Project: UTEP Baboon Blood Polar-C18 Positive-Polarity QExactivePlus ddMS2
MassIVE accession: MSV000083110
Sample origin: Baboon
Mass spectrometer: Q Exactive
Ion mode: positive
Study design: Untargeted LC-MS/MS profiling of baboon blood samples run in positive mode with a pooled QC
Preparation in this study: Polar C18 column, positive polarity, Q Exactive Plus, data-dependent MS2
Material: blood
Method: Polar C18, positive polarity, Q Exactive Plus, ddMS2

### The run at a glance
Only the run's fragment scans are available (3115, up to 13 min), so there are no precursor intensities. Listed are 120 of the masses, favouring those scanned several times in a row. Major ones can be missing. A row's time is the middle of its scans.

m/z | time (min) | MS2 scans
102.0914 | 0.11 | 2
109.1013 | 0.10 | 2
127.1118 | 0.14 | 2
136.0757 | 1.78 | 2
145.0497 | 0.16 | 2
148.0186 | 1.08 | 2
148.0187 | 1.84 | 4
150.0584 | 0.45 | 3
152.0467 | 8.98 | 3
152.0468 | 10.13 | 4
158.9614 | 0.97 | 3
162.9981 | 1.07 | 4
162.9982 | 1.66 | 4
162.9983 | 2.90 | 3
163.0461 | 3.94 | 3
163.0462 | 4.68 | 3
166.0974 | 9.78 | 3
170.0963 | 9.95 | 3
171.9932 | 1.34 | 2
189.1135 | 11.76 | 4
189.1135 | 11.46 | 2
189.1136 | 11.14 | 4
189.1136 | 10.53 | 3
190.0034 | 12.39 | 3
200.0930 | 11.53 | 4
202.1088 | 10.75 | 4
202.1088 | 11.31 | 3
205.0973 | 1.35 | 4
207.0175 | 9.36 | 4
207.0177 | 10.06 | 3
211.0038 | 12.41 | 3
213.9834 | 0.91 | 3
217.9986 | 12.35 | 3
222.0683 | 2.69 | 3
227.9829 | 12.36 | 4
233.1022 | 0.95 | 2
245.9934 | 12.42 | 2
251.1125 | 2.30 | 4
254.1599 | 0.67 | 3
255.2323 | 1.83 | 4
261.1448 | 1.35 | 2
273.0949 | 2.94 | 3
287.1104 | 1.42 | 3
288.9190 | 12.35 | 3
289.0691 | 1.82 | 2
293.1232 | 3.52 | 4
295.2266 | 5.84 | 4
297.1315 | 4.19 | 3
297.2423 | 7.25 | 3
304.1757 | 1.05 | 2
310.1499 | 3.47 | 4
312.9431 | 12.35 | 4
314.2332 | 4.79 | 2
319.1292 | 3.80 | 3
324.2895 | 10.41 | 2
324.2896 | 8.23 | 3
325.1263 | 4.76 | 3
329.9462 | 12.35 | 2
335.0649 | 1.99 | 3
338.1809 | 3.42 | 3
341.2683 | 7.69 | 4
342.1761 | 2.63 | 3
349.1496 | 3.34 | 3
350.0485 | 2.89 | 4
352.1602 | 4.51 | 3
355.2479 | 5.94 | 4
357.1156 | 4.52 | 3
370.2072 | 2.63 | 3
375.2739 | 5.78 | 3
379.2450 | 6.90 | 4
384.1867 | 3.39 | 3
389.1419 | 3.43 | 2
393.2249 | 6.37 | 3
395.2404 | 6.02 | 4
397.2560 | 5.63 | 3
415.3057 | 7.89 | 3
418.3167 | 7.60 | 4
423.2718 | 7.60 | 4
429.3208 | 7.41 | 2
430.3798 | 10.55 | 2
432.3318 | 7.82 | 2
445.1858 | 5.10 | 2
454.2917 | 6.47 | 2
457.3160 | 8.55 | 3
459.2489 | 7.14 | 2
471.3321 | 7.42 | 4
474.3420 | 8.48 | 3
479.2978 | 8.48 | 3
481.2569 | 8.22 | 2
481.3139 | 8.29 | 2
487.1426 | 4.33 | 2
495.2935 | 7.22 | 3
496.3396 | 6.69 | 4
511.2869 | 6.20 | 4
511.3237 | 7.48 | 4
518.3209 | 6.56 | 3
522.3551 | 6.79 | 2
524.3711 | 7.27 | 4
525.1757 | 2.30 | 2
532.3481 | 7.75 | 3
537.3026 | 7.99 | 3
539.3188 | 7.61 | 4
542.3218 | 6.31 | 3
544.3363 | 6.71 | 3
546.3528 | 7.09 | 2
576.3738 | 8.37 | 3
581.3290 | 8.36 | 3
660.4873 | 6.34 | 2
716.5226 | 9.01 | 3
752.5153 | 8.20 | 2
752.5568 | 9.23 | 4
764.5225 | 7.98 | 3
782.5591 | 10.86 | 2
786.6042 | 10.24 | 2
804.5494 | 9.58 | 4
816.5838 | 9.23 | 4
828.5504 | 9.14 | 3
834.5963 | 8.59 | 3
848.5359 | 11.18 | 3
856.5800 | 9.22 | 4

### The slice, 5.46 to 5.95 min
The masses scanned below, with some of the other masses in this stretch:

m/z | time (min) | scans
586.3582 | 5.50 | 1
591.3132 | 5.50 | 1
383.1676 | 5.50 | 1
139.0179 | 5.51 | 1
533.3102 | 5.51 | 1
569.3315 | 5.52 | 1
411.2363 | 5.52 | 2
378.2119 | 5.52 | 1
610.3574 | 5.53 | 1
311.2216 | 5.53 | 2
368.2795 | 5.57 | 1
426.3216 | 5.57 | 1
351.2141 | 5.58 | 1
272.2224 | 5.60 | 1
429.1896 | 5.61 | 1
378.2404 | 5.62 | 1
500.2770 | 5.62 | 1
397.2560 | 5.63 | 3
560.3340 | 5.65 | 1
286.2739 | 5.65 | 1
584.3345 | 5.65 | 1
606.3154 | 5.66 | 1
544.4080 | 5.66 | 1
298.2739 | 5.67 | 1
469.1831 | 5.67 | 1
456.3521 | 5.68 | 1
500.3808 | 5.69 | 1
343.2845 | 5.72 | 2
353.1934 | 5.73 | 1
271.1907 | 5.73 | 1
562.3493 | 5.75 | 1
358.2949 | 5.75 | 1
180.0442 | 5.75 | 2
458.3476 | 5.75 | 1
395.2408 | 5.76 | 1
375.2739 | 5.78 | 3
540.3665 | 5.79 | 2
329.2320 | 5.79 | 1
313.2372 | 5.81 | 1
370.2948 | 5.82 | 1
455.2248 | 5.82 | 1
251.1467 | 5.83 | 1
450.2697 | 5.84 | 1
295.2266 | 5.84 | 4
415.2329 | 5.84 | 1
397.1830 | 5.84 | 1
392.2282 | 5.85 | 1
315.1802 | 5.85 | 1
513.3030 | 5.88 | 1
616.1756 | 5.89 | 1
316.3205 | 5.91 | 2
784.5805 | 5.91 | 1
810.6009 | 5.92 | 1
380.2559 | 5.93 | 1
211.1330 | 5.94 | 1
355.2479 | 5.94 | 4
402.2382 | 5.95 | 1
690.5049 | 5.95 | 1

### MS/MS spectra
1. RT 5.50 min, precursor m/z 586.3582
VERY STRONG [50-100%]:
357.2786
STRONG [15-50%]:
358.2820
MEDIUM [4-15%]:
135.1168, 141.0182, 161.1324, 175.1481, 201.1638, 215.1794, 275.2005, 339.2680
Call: C30H52NO10+; most likely C30H48O10 as [M+NH4]+. No structure assigned.
Chance of each structure for C30H48O10 [M+NH4]+:
CC(CCC(=O)O)C1CCC2C3C(O)CC4CC(OC5OC(C(=O)O)C(O)C(O)C5O)CCC4(C)C3CCC12C: 0.14
chenodeoxycholoyl-24-O-(beta-glucuronate), CC(CCC(=O)OC1OC(C(=O)O)C(O)C(O)C1O)C1CCC2C3C(O)CC4CC(O)CCC4(C)C3CCC12C: 0.11
hyodeoxycholate 6-O-(beta-glucuronate), CC(CCC(=O)O)C1CCC2C3CC(OC4OC(C(=O)O)C(O)C(O)C4O)C4CC(O)CCC4(C)C3CCC12C: 0.06
deoxycholic acid 3-glucuronide, CC(CCC(=O)O)C1CCC2C3CCC4CC(OC5OC(C(=O)O)C(O)C(O)C5O)CCC4(C)C3CC(O)C12C: 0.05
none of these: 0.64
Peak assignments:
357.2786 = C24H37O2+
275.2005 = C18H27O2+
215.1794 = C16H23+
201.1638 = C15H21+
175.1481 = C13H19+
161.1324 = C12H17+
141.0182 = C6H5O4+
135.1168 = C10H15+

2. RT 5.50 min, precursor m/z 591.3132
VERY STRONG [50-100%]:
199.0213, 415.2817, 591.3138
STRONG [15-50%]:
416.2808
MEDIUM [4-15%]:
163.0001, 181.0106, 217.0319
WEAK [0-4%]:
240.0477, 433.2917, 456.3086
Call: Appears at about the same time as scan 1, and the two masses fit one molecule, C30H48O10, as [M+NH4]+ there and [M+Na]+ here. The ion is then C30H48NaO10+.
Chance of each structure for C30H48O10 [M+Na]+:
chenodeoxycholoyl-24-O-(beta-glucuronate), CC(CCC(=O)OC1OC(C(=O)O)C(O)C(O)C1O)C1CCC2C3C(O)CC4CC(O)CCC4(C)C3CCC12C: 0.18
hyodeoxycholate 6-O-(beta-glucuronate), CC(CCC(=O)O)C1CCC2C3CC(OC4OC(C(=O)O)C(O)C(O)C4O)C4CC(O)CCC4(C)C3CCC12C: 0.10
CC(CCC(=O)O)C1CCC2C3C(O)CC4CC(OC5OC(C(=O)O)C(O)C(O)C5O)CCC4(C)C3CCC12C: 0.07
deoxycholoyl-24-O-(beta-glucuronate), CC(CCC(=O)OC1OC(C(=O)O)C(O)C(O)C1O)C1CCC2C3CCC4CC(O)CCC4(C)C3CC(O)C12C: 0.07
none of these: 0.58
Peak assignments:
591.3138 = C30H48NaO10+ (precursor)
415.2817 = C24H40NaO4+
217.0319 = C6H10NaO7+
199.0213 = C6H8NaO6+
181.0106 = C6H6NaO5+
163.0001 = C6H4NaO4+

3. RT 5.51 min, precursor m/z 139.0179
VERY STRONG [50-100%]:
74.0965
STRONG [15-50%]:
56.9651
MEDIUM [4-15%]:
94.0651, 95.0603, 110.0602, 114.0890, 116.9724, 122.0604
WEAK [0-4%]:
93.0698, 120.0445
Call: Not annotated.

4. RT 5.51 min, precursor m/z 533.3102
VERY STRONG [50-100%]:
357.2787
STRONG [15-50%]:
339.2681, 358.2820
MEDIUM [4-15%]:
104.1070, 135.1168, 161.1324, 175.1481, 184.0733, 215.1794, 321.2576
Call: Elutes with scan 1, and the two masses fit one molecule, C30H48O10, as [M+NH4]+ there and [M+H-2H2O]+ here. So this ion is probably C30H45O8+.
Peak assignments:
357.2787 = C24H37O2+
339.2681 = C24H35O+
321.2576 = C24H33+
215.1794 = C16H23+
175.1481 = C13H19+
161.1324 = C12H17+
135.1168 = C10H15+

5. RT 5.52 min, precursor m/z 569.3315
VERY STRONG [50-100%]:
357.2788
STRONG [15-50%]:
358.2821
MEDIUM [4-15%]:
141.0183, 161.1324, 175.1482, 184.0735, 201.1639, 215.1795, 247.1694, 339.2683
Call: Appears at about the same time as scan 1, and the two masses fit one molecule, C30H48O10, as [M+NH4]+ there and [M+H]+ here. 23-carboxy-7-hydroxy-24-norcholan-3-yl b-D-glucopyranosiduronic acid, C30H48O10, [M+H]+, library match (level 2). SMILES CC(CCC(=O)O)C1CCC2C3C(O)CC4CC(OC5OC(C(=O)O)C(O)C(O)C5O)CCC4(C)C3CCC12C Alternative with the same formula: CC(CCC(=O)O)C1CCC2C3CCC4CC(OC5OC(C(=O)O)C(O)C(O)C5O)CCC4(C)C3CC(O)C12C.
Peak assignments:
357.2788 = C24H37O2+
339.2683 = C24H35O+
247.1694 = C16H23O2+
215.1795 = C16H23+
201.1639 = C15H21+
175.1482 = C13H19+
161.1324 = C12H17+
141.0183 = C6H5O4+

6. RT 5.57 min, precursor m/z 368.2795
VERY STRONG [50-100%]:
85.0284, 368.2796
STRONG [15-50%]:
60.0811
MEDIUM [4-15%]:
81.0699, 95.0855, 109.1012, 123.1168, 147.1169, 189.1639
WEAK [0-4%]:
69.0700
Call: [M+H]+ of CAR 14:2, C21H37NO4 (rule-based lipid annotation).
Peak assignments:
368.2796 = C21H38NO4+ (precursor)
189.1639 = C14H21+
147.1169 = C11H15+
123.1168 = C9H15+
109.1012 = C8H13+
95.0855 = C7H11+
85.0284 = C4H5O2+
81.0699 = C6H9+
60.0811 = C3H10N+

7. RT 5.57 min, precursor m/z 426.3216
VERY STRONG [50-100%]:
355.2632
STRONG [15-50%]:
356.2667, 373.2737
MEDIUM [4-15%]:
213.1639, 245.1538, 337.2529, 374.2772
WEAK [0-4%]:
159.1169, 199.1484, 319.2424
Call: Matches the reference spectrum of cholic acid. Formula C24H40O5, ion [M+NH4]+, structure CC(CCC(=O)O)C1CCC2C3C(O)CC4CC(O)CCC4(C)C3CC(O)C12C.
Peak assignments:
373.2737 = C24H37O3+ (2 H2O + NH3 lost)
355.2632 = C24H35O2+
337.2529 = C24H33O+
213.1639 = C16H21+
199.1484 = C15H19+
159.1169 = C12H15+

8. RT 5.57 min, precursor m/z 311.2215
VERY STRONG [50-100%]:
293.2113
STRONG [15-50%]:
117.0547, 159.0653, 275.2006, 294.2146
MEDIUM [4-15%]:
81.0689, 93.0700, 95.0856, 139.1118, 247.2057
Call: Composition C18H31O4+; not identified further.
Peak assignments:
293.2113 = C18H29O3+ (H2O lost)
275.2006 = C18H27O2+ (2 H2O lost)
247.2057 = C17H27O+ (CH2O2 + H2O lost)
159.0653 = C7H11O4+
139.1118 = C9H15O+
117.0547 = C5H9O3+
95.0856 = C7H11+
93.0700 = C7H9+
81.0689 = C6H9+

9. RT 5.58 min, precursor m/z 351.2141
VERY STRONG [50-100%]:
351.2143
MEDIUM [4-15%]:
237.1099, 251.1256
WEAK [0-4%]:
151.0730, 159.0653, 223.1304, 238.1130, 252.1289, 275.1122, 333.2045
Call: C18H32NaO5+; most likely C18H32O5 as [M+Na]+. No structure assigned.
Peak assignments:
351.2143 = C18H32NaO5+ (precursor)
333.2045 = C18H30NaO4+ (H2O lost)
251.1256 = C12H20NaO4+
237.1099 = C11H18NaO4+
223.1304 = C11H20NaO3+
159.0653 = C7H11O4+
151.0730 = C7H12NaO2+

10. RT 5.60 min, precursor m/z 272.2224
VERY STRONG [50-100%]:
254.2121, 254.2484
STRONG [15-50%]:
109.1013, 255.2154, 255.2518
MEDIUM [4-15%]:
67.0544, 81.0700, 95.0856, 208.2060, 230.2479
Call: [M+H]+ of C15H29NO3; a weak lead is Gly-C13:0, CCCCCCCCCCCCC(=O)NCC(=O)O or something close to it.
Peak assignments:
254.2121 = C15H28NO2+ (H2O lost)
208.2060 = C14H26N+ (CH2O2 + H2O lost)
109.1013 = C8H13+
95.0856 = C7H11+
81.0700 = C6H9+
67.0544 = C5H7+

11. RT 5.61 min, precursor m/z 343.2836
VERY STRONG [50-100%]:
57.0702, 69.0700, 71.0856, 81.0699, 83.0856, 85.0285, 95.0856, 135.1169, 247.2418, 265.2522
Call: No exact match. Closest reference: Methyl 12-hydroxyoctadecanoate, CCCCCCC(O)CCCCCCCCCCC(=O)OC ([M+H]+ 315.2894), shifted by +27.9949 (+CO). Likely C20H38O4, observed as [M+H]+. The link is tentative.
Peak assignments:
265.2522 = C18H33O+ (C2H6O3 lost)
247.2418 = C18H31+
135.1169 = C10H15+
95.0856 = C7H11+
85.0285 = C4H5O2+
83.0856 = C6H11+
81.0699 = C6H9+
71.0856 = C5H11+
69.0700 = C5H9+
57.0702 = C4H9+

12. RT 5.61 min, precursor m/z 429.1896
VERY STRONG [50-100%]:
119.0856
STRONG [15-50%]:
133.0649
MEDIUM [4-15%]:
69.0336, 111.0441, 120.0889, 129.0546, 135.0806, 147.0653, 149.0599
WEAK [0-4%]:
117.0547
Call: Composition C24H29O7+; not identified further.
Peak assignments:
149.0599 = C9H9O2+
147.0653 = C6H11O4+
135.0806 = C9H11O+
133.0649 = C9H9O+
129.0546 = C6H9O3+
119.0856 = C9H11+
111.0441 = C6H7O2+
69.0336 = C4H5O+

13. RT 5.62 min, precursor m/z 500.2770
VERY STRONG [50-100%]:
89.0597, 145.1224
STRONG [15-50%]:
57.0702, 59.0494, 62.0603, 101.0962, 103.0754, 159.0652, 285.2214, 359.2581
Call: Lipid: LPE 20:5 (C25H42NO7P, [M+H]+). Double-bond position and branching are not determined.
Peak assignments:
359.2581 = C23H35O3+
285.2214 = C20H29O+
159.0652 = C7H11O4+
145.1224 = C8H17O2+
103.0754 = C5H11O2+
101.0962 = C6H13O+
62.0603 = C2H8NO+
59.0494 = C3H7O+
57.0702 = C4H9+

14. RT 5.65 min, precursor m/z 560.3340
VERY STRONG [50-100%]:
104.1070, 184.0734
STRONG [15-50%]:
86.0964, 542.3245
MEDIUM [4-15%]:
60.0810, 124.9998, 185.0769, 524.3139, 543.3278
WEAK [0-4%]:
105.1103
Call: C28H51NO8P+; most likely C28H50NO8P as [M+H]+. No structure assigned.
Peak assignments:
542.3245 = C28H49NO7P+ (H2O lost)
524.3139 = C28H47NO6P+ (2 H2O lost)
184.0734 = C5H15NO4P+
124.9998 = C2H6O4P+
104.1070 = C5H14NO+
86.0964 = C5H12N+
60.0810 = C3H10N+

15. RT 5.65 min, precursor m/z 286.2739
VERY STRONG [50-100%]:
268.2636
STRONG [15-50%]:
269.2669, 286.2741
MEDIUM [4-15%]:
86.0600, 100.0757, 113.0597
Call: C17H36NO2+; most likely C17H35NO2 as [M+H]+. No structure assigned.
Peak assignments:
286.2741 = C17H36NO2+ (precursor)
268.2636 = C17H34NO+ (H2O lost)
113.0597 = C6H9O2+
100.0757 = C5H10NO+
86.0600 = C4H8NO+

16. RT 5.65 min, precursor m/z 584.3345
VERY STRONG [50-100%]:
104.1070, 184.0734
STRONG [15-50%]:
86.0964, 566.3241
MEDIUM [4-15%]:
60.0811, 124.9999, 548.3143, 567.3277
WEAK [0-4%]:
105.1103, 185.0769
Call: Tentatively the lipid LPC 22:6;O (C30H50NO8P, [M+H]+).
Peak assignments:
566.3241 = C30H49NO7P+ (H2O lost)
548.3143 = C30H47NO6P+ (2 H2O lost)
184.0734 = C5H15NO4P+
124.9999 = C2H6O4P+
104.1070 = C5H14NO+
86.0964 = C5H12N+
60.0811 = C3H10N+

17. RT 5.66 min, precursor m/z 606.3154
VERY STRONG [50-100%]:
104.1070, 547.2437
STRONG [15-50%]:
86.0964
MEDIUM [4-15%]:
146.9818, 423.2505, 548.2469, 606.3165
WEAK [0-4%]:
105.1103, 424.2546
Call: Elutes with scan 16, and the two masses fit one molecule, C30H50NO8P, as [M+H]+ there and [M+Na]+ here. Tentatively the lipid PC 22:5 (C30H50NO8P, [M+Na]+).
Peak assignments:
606.3165 = C30H50NNaO8P+ (precursor)
547.2437 = C27H41NaO8P+ (C3H9N lost)
146.9818 = C2H5NaO4P+
104.1070 = C5H14NO+
86.0964 = C5H12N+

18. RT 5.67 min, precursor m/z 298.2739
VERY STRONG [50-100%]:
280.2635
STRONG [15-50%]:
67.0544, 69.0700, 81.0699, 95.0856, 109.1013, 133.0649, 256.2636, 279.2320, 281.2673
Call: C18H36NO2+; most likely C18H35NO2 as [M+H]+. No structure assigned.
Peak assignments:
280.2635 = C18H34NO+ (H2O lost)
256.2636 = C16H34NO+ (C2H2O lost)
109.1013 = C8H13+
95.0856 = C7H11+
81.0699 = C6H9+
69.0700 = C5H9+
67.0544 = C5H7+

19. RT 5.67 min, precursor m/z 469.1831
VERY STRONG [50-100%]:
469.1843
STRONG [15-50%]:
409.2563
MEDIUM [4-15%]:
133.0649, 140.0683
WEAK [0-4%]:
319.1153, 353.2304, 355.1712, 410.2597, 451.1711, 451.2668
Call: Best ion formula, uncertain: C24H30NaO8+.

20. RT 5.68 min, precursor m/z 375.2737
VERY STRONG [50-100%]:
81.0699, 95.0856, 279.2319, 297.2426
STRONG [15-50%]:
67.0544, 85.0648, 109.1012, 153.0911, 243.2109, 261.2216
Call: C20H39O6+; most likely C20H38O6 as [M+H]+. No structure assigned.
Peak assignments:
297.2426 = C18H33O3+ (C2H6O3 lost)
279.2319 = C18H31O2+
261.2216 = C18H29O+
243.2109 = C18H27+
153.0911 = C9H13O2+
109.1012 = C8H13+
95.0856 = C7H11+
85.0648 = C5H9O+
81.0699 = C6H9+
67.0544 = C5H7+

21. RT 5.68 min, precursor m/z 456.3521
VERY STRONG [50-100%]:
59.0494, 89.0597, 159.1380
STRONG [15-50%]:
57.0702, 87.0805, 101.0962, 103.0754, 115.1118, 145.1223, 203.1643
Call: C22H50NO8+; most likely C22H46O8 as [M+NH4]+. No structure assigned. Class: Organooxygen compounds.
Peak assignments:
203.1643 = C11H23O3+
159.1380 = C9H19O2+
145.1223 = C8H17O2+
115.1118 = C7H15O+
103.0754 = C5H11O2+
101.0962 = C6H13O+
89.0597 = C4H9O2+
87.0805 = C5H11O+
59.0494 = C3H7O+
57.0702 = C4H9+

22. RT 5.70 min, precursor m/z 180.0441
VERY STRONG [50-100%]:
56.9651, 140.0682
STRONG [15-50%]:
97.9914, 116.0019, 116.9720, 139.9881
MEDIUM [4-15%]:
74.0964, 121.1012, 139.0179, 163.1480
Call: Not annotated.

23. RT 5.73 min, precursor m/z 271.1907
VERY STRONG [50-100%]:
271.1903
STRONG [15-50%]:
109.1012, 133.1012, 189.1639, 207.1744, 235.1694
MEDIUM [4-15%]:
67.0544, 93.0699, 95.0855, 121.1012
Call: C15H27O4+; most likely C15H26O4 as [M+H]+. No structure assigned. Class: Fatty Acyls.
Peak assignments:
271.1903 = C15H27O4+ (precursor)
235.1694 = C15H23O2+ (2 H2O lost)
207.1744 = C14H23O+ (CH2O2 + H2O lost)
189.1639 = C14H21+
133.1012 = C10H13+
121.1012 = C9H13+
109.1012 = C8H13+
95.0855 = C7H11+
93.0699 = C7H9+
67.0544 = C5H7+

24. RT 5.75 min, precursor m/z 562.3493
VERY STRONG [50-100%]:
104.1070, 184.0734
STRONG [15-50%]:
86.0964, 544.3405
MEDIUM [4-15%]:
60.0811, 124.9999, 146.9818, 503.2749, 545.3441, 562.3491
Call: Likely the lipid PC 20:2 (C28H52NO8P, [M+H]+).
Peak assignments:
562.3491 = C28H53NO8P+ (precursor)
544.3405 = C28H51NO7P+ (H2O lost)
503.2749 = C25H44O8P+ (C3H9N lost)
184.0734 = C5H15NO4P+
124.9999 = C2H6O4P+
104.1070 = C5H14NO+
86.0964 = C5H12N+
60.0811 = C3H10N+

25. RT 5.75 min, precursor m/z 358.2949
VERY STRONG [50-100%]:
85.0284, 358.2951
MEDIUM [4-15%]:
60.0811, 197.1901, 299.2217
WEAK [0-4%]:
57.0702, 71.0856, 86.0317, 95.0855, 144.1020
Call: Level 3: CAR 13:0 | C20H39NO4 | [M+H]+.
Peak assignments:
358.2951 = C20H40NO4+ (precursor)
299.2217 = C17H31O4+ (C3H9N lost)
197.1901 = C13H25O+
85.0284 = C4H5O2+
60.0811 = C3H10N+

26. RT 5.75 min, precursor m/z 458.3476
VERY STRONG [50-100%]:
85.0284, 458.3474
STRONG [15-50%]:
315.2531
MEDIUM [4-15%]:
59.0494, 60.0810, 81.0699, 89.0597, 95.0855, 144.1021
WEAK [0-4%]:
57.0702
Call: Level 3: CAR 18:1;O2 | C25H47NO6 | [M+H]+.
Peak assignments:
458.3474 = C25H48NO6+ (precursor)
315.2531 = C18H35O4+
144.1021 = C7H14NO2+
95.0855 = C7H11+
85.0284 = C4H5O2+
81.0699 = C6H9+
60.0810 = C3H10N+
59.0494 = C3H7O+
57.0702 = C4H9+

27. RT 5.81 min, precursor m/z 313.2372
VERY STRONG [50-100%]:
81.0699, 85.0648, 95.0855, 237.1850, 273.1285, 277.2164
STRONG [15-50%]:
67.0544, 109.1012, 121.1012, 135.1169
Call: Composition C18H33O4+; not identified further.
Peak assignments:
277.2164 = C18H29O2+ (2 H2O lost)
237.1850 = C15H25O2+ (C3H8O2 lost)
135.1169 = C10H15+
121.1012 = C9H13+
109.1012 = C8H13+
95.0855 = C7H11+
85.0648 = C5H9O+
81.0699 = C6H9+
67.0544 = C5H7+

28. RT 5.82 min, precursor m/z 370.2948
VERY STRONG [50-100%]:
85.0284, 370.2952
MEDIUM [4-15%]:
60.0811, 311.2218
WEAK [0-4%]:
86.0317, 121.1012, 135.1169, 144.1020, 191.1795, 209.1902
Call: acylcarnitine; CAR 14:1; C21H39NO4; [M+H]+.
Peak assignments:
370.2952 = C21H40NO4+ (precursor)
311.2218 = C18H31O4+ (C3H9N lost)
85.0284 = C4H5O2+
60.0811 = C3H10N+

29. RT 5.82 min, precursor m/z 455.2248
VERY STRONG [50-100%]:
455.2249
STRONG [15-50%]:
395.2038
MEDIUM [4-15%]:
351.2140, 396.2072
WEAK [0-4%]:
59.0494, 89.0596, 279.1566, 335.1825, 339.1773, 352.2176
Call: C21H36NaO9+; most likely C21H36O9 as [M+Na]+. No structure assigned.
Peak assignments:
455.2249 = C21H36NaO9+ (precursor)
395.2038 = C19H32NaO7+ (C2H4O2 lost)
351.2140 = C18H32NaO5+
339.1773 = C16H28NaO6+
335.1825 = C17H28NaO5+
279.1566 = C14H24NaO4+

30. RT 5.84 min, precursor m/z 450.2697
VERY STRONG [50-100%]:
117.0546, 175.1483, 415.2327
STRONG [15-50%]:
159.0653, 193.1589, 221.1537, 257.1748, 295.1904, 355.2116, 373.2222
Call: Comes out with scan 29, and the two masses fit one molecule, C21H36O9, as [M+Na]+ there and [M+NH4]+ here. The ion is then C21H40NO9+.
Peak assignments:
415.2327 = C21H35O8+ (H2O + NH3 lost)
373.2222 = C19H33O7+ (C2H7NO2 lost)
355.2116 = C19H31O6+
257.1748 = C14H25O4+
221.1537 = C14H21O2+
193.1589 = C13H21O+
175.1483 = C13H19+
159.0653 = C7H11O4+
117.0546 = C5H9O3+

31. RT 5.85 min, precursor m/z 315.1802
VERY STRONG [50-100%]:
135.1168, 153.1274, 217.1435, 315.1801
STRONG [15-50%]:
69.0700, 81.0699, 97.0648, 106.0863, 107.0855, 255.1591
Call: Composition C16H27O6+; not identified further.
Peak assignments:
315.1801 = C16H27O6+ (precursor)
255.1591 = C14H23O4+ (C2H4O2 lost)
217.1435 = C11H21O4+ (C5H6O2 lost)
153.1274 = C10H17O+
135.1168 = C10H15+
107.0855 = C8H11+
97.0648 = C6H9O+
81.0699 = C6H9+
69.0700 = C5H9+

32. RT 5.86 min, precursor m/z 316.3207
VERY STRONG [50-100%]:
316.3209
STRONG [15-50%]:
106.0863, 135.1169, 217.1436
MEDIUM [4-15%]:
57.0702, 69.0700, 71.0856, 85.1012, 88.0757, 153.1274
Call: Composition C19H42NO2+; not identified further. A better scan would help confirm this.
Peak assignments:
316.3209 = C19H42NO2+ (precursor)
153.1274 = C10H17O+
135.1169 = C10H15+
85.1012 = C6H13+
71.0856 = C5H11+
69.0700 = C5H9+
57.0702 = C4H9+

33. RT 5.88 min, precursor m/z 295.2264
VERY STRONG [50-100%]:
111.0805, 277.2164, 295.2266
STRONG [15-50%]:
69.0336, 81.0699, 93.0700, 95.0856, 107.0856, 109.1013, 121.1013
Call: Composition C18H31O3+; not identified further.
Peak assignments:
295.2266 = C18H31O3+ (precursor)
277.2164 = C18H29O2+ (H2O lost)
121.1013 = C9H13+
111.0805 = C7H11O+
109.1013 = C8H13+
107.0856 = C8H11+
95.0856 = C7H11+
93.0700 = C7H9+
81.0699 = C6H9+
69.0336 = C4H5O+

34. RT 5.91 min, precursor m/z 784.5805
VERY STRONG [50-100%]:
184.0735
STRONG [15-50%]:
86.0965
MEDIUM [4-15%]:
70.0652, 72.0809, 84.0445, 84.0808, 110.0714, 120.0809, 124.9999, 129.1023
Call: Small ions: 129.1023 C6H13N2O+, 120.0809 C8H10N+, 110.0714 C5H8N3+, 86.0965 C5H12N+, 84.0808 C5H10N+, 84.0445 C4H6NO+, 70.0652 C4H8N+.

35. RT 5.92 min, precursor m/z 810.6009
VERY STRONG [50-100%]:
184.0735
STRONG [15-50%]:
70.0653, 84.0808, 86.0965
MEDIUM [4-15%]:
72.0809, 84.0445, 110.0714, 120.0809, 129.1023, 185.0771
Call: phosphatidylcholine; PC 38:4; C46H84NO8P; [M+H]+.
Peak assignments:
184.0735 = C5H15NO4P+
120.0809 = C8H10N+
86.0965 = C5H12N+
84.0808 = C5H10N+
84.0445 = C4H6NO+
72.0809 = C4H10N+
70.0653 = C4H8N+

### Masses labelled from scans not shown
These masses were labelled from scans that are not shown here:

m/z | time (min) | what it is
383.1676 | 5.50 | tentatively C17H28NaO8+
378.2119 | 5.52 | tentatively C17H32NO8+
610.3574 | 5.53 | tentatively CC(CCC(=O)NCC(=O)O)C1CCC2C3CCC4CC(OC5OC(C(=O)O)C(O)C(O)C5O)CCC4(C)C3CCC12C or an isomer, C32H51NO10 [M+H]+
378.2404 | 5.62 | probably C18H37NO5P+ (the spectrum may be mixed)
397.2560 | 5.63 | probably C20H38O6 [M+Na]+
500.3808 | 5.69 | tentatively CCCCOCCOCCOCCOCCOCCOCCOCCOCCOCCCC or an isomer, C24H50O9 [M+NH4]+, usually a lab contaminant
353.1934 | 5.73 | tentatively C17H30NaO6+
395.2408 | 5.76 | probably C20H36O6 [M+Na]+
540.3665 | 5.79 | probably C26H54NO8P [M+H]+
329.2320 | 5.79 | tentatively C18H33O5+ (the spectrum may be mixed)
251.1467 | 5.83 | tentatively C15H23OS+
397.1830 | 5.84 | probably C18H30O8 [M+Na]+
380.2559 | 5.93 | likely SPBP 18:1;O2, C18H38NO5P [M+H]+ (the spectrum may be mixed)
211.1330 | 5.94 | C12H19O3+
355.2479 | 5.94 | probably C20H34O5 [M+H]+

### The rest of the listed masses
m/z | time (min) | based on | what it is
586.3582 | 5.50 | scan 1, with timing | probably [M+NH4]+ of the molecule that gives 569.3315 (C30H48O10)
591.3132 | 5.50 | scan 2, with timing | probably [M+Na]+ of the molecule that gives 569.3315 (C30H48O10)
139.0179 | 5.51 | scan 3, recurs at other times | unassigned (perhaps background, or a peak's tail)
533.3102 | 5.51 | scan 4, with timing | probably [M+H-2H2O]+ of the molecule that gives 569.3315 (C30H48O10)
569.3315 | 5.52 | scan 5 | putatively 23-carboxy-7-hydroxy-24-norcholan-3-yl b-D-glucopyranosiduronic acid or an isomer, C30H48O10 [M+H]+
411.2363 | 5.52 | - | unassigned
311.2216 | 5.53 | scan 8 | C18H31O4+
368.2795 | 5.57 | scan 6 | CAR 14:2, C21H37NO4 [M+H]+
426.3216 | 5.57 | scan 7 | putatively cholic acid, C24H40O5 [M+NH4]+
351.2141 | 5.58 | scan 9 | probably C18H32O5 [M+Na]+
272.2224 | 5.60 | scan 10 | tentatively Gly-C13:0 or an isomer, C15H29NO3 [M+H]+
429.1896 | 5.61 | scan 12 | C24H29O7+
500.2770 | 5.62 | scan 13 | LPE 20:5, C25H42NO7P [M+H]+
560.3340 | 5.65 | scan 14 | probably C28H50NO8P [M+H]+
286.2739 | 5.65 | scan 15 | probably C17H35NO2 [M+H]+
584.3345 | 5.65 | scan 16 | tentatively LPC 22:6;O, C30H50NO8P [M+H]+
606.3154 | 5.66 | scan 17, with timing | probably [M+Na]+ of the molecule that gives 584.3345 (tentatively LPC 22:6;O)
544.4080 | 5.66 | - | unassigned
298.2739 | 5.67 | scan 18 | probably C18H35NO2 [M+H]+
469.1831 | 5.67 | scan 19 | tentatively C24H30NaO8+
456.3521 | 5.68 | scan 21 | probably C22H46O8 [M+NH4]+
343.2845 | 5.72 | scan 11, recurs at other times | probably C20H38O4 [M+H]+ (perhaps background, or a peak's tail)
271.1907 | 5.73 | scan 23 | probably C15H26O4 [M+H]+
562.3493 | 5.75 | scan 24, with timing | likely PC 20:2, C28H52NO8P [M+H]+, though it may just be [M+Na]+ of the molecule that gives 540.3665 (C26H54NO8P)
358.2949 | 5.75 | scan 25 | CAR 13:0, C20H39NO4 [M+H]+
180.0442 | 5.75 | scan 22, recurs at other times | unassigned (perhaps background, or a peak's tail)
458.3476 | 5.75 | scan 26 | CAR 18:1;O2, C25H47NO6 [M+H]+
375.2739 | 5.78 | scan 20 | probably C20H38O6 [M+H]+
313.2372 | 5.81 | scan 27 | C18H33O4+
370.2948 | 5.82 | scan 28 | CAR 14:1, C21H39NO4 [M+H]+
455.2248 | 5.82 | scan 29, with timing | probably [M+Na]+ of the molecule that gives 450.2697 (C21H36O9)
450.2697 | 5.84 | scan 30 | probably C21H36O9 [M+NH4]+
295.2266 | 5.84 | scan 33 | C18H31O3+
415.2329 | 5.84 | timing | probably [M+H-H2O]+ of the molecule that gives 450.2697 (C21H36O9)
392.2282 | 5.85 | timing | probably [M+NH4]+ of the molecule that gives 397.1830 (C18H30O8)
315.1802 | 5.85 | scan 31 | C16H27O6+
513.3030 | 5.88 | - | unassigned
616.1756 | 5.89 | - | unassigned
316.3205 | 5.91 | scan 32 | probably C19H42NO2+
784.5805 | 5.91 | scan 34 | unassigned
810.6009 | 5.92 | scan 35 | PC 38:4, C46H84NO8P [M+H]+
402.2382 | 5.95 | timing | probably [M+Na]+ of the molecule that gives 380.2559 (likely SPBP 18:1;O2)
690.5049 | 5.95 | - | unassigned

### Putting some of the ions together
- At 5.52 min, 4 masses probably come from one molecule, putatively 23-carboxy-7-hydroxy-24-norcholan-3-yl b-D-glucopyranosiduronic acid or an isomer (C30H48O10): 569.3315 [M+H]+, 591.3132 [M+Na]+, 586.3582 [M+NH4]+ and 533.3102 [M+H-2H2O]+.
- At 5.65 min, 2 masses probably come from one molecule, tentatively LPC 22:6;O (C30H50NO8P): 584.3345 [M+H]+ and 606.3154 [M+Na]+.
- At 5.84 min, 3 masses probably come from one molecule, C21H36O9: 450.2697 [M+NH4]+, 455.2248 [M+Na]+ and 415.2329 [M+H-H2O]+.
- At 5.84 min, 2 masses probably come from one molecule, C18H30O8: 397.1830 [M+Na]+ and 392.2282 [M+NH4]+.
- At 5.93 min, 2 masses probably come from one molecule, likely SPBP 18:1;O2 (C18H38NO5P): 380.2559 [M+H]+ and 402.2382 [M+Na]+.